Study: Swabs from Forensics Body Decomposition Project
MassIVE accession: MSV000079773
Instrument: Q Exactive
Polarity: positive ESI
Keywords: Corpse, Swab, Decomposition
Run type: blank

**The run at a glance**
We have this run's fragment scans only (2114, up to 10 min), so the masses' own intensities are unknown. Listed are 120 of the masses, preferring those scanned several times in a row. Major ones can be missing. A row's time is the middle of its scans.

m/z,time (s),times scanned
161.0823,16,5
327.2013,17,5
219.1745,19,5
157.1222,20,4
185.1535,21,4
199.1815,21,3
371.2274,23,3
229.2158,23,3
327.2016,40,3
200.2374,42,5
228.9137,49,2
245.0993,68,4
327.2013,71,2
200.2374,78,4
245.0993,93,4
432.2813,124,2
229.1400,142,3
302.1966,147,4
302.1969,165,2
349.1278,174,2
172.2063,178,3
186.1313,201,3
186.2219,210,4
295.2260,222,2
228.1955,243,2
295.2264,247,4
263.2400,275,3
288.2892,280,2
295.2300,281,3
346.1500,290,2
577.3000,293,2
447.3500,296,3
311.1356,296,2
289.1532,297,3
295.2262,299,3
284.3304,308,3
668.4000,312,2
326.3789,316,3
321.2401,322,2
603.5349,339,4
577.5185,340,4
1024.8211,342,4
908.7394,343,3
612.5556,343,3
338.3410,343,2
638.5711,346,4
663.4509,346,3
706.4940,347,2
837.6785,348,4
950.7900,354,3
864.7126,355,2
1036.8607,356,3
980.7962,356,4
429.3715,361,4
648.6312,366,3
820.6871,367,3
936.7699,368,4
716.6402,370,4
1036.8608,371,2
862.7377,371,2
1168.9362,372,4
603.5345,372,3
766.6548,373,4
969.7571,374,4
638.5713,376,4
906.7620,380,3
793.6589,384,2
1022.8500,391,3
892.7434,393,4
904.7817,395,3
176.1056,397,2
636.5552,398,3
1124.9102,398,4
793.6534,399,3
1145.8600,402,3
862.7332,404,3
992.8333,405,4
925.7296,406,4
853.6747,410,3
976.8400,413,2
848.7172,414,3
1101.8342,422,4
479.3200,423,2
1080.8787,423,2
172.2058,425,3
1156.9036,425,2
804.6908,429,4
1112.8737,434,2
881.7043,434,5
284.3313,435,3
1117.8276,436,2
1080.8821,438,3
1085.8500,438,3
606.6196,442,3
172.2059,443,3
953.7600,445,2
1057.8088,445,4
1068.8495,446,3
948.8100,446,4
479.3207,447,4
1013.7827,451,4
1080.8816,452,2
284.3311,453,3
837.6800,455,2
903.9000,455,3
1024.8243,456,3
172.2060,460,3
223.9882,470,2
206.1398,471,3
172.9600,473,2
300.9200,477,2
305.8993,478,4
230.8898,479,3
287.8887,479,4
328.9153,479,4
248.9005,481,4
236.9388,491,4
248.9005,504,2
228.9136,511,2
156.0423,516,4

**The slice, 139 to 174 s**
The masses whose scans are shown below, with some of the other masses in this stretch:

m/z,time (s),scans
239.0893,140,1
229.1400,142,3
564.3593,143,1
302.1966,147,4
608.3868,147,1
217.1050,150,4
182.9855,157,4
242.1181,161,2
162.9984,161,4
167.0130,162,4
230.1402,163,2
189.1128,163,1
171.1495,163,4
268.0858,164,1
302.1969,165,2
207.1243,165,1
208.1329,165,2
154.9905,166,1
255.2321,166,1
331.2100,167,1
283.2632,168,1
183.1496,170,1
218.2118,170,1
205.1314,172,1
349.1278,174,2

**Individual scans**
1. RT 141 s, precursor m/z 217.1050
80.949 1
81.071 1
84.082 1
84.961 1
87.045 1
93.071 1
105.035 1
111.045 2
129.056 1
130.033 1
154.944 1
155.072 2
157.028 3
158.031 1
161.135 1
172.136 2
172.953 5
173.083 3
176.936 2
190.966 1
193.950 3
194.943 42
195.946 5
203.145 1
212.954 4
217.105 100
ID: Likely inorganic or metal-containing ion.

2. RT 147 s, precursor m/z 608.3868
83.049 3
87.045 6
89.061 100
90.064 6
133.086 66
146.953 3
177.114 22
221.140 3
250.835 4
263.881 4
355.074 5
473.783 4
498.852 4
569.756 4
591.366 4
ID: Ion formula C26H58NO14+; adduct and structure open. Class: Organooxygen compounds.
Peaks:
  87.045 = C4H7O2+
  89.061 = C4H9O2+
  133.086 = C6H13O3+

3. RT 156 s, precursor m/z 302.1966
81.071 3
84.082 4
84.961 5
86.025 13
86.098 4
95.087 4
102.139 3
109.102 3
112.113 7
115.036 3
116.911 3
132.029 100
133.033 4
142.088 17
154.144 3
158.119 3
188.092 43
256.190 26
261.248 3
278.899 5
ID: C15H28NO5+; most likely C15H27NO5 as [M+H]+. No structure assigned.
Peaks:
  86.025 = C3H4NO2+
  112.113 = C7H14N+
  132.029 = C4H6NO4+
  142.088 = C7H12NO2+
  188.092 = C8H14NO4+
  256.190 = C14H26NO3+ (loss of CH2O2)

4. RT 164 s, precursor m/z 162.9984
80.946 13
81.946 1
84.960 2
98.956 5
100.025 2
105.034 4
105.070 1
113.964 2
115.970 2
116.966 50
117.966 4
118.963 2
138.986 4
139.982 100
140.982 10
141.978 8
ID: Likely inorganic or metal-containing ion.

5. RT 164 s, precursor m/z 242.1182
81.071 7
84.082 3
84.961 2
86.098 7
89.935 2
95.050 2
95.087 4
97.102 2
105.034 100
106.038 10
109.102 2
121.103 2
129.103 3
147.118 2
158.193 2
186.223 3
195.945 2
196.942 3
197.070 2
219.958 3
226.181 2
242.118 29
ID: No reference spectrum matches. Tentative formulas, best first: C15H16NO2+ 0.69. If right, neutral C15H15NO2, [M+H]+. Assuming C15H16NO2+: fragments: 105.034 C7H5O+, 95.087 C7H11+, 81.071 C6H9+.

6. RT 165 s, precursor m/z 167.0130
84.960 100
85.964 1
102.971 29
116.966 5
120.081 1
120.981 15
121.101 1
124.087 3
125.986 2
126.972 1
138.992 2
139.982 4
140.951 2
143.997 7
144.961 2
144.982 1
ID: Likely inorganic or metal-containing ion.

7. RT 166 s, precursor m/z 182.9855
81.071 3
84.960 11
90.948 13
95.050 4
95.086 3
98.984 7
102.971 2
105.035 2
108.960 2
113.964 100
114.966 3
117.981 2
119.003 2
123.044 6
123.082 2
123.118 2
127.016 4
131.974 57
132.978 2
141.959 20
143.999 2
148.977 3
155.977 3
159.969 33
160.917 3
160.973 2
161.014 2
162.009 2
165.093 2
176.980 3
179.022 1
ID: Likely inorganic or metal-containing ion.

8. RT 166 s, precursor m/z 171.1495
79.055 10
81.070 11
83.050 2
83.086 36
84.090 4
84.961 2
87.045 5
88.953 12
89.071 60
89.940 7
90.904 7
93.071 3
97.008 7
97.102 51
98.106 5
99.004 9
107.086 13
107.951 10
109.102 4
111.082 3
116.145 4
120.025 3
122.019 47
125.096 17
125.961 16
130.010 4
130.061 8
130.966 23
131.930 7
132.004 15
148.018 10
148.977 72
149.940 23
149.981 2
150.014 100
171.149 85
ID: Best ion formula, uncertain: C9H19N2O+. The call may need more than this one scan. Much of the strong signal is not assigned to this ion.

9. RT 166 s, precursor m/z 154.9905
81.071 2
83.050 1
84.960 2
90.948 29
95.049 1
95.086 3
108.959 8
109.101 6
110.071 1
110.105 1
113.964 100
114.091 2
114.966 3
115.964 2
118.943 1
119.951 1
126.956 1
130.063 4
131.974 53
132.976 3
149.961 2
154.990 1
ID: Likely inorganic or metal-containing ion.

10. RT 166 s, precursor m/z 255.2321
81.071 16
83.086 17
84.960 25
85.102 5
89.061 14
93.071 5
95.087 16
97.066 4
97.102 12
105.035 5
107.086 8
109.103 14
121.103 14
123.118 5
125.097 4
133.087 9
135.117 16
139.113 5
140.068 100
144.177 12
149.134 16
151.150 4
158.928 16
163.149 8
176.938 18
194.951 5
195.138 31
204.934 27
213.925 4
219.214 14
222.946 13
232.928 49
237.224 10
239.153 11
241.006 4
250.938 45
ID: Ion formula C16H31O2+; adduct and structure open. Much of the strong signal is not assigned to this ion.

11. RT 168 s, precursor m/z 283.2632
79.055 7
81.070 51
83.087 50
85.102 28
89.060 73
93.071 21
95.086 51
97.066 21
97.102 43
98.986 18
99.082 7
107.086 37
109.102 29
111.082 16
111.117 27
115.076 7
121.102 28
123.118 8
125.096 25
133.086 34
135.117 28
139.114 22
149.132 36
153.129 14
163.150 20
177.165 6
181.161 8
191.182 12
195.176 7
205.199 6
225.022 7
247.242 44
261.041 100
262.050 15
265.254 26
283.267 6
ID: Ion formula C18H35O2+; adduct and structure open.
Peaks:
  79.055 = C6H7+
  81.070 = C6H9+
  83.087 = C6H11+
  85.102 = C6H13+
  93.071 = C7H9+
  95.086 = C7H11+
  97.066 = C6H9O+
  97.102 = C7H13+
  99.082 = C6H11O+
  107.086 = C8H11+
  109.102 = C8H13+
  111.082 = C7H11O+
  111.117 = C8H15+
  115.076 = C6H11O2+
  121.102 = C9H13+
  123.118 = C9H15+
  125.096 = C8H13O+
  135.117 = C10H15+
  149.132 = C11H17+
  153.129 = C10H17O+
  181.161 = C12H21O+
  195.176 = C13H23O+ (loss of C5H12O)
  247.242 = C18H31+ (loss of 2 H2O)
  265.254 = C18H33O+ (loss of H2O)
  283.267 = C18H35O2+ (precursor)

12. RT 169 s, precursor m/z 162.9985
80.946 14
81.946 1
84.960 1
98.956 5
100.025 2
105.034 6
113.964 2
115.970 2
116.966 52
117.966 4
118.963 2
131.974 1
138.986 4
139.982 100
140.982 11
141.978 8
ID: Likely inorganic or metal-containing ion.

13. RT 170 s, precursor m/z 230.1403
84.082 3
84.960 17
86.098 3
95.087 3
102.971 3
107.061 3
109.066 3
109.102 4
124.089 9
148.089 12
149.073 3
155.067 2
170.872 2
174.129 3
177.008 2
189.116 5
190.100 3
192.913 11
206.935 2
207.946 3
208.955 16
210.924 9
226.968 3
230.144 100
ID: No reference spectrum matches. No formula scored well. Losses from the precursor: C6H10O4 to 84.082. By mass alone: 109.102 C8H13+, 109.066 C7H9O+, 95.087 C7H11+, 86.098 C5H12N+, 84.082 C5H10N+.

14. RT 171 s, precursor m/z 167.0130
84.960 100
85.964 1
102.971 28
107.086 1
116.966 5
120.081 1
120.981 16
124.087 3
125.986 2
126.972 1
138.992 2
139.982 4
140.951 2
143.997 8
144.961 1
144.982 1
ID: Likely inorganic or metal-containing ion.

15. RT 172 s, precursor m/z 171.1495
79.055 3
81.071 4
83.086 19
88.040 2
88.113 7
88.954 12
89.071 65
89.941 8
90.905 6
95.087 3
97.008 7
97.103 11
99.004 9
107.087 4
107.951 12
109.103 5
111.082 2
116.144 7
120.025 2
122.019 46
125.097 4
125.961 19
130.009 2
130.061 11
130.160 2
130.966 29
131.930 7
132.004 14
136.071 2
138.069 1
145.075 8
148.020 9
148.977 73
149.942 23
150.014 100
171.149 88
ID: Best ion formula, uncertain: C9H19N2O+. The call may need more than this one scan. Much of the strong signal is not assigned to this ion.

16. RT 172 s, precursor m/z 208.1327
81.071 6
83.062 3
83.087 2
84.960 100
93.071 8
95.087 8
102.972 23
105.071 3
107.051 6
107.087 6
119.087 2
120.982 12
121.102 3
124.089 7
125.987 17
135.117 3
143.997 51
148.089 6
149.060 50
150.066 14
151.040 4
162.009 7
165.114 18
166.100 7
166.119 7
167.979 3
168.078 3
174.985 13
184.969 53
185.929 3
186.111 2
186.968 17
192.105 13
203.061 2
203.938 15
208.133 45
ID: Best ion formula, uncertain: C12H18NO2+. Much of the strong signal is not assigned to this ion.

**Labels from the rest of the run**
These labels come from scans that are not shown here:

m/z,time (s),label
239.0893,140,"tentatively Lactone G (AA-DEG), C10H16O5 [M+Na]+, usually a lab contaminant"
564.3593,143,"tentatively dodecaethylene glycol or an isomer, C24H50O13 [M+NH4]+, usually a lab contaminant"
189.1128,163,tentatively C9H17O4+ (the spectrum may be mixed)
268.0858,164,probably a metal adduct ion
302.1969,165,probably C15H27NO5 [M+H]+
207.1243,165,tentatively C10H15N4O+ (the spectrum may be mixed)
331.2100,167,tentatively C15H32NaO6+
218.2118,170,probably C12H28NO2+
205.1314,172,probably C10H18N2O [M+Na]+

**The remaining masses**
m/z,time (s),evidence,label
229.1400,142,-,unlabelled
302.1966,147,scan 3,probably C15H27NO5 [M+H]+
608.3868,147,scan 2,C26H58NO14+
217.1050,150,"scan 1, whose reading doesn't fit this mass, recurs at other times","unlabelled (perhaps background, or a peak's tail)"
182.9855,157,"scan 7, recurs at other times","probably an inorganic or metal-containing ion (perhaps background, or a peak's tail)"
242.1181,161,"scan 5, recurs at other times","unlabelled (perhaps background, or a peak's tail)"
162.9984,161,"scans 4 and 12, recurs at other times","probably an inorganic or metal-containing ion (perhaps background, or a peak's tail)"
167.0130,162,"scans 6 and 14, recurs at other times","probably an inorganic or metal-containing ion (perhaps background, or a peak's tail)"
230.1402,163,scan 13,unlabelled
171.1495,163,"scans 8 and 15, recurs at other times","tentatively C9H19N2O+ (the spectrum may be mixed) (perhaps background, or a peak's tail)"
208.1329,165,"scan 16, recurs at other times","tentatively C12H18NO2+ (the spectrum may be mixed) (perhaps background, or a peak's tail)"
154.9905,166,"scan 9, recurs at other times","probably an inorganic or metal-containing ion (perhaps background, or a peak's tail)"
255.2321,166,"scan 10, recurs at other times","probably C16H31O2+ (the spectrum may be mixed) (perhaps background, or a peak's tail)"
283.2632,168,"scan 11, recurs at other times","C18H35O2+ (perhaps background, or a peak's tail)"
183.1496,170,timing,probably [M+H]+ of the molecule that gives 205.1314 (C10H18N2O)
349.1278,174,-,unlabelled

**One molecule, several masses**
- At 172 s, 2 masses probably come from one molecule, C10H18N2O: 205.1314 [M+Na]+ and 183.1496 [M+H]+.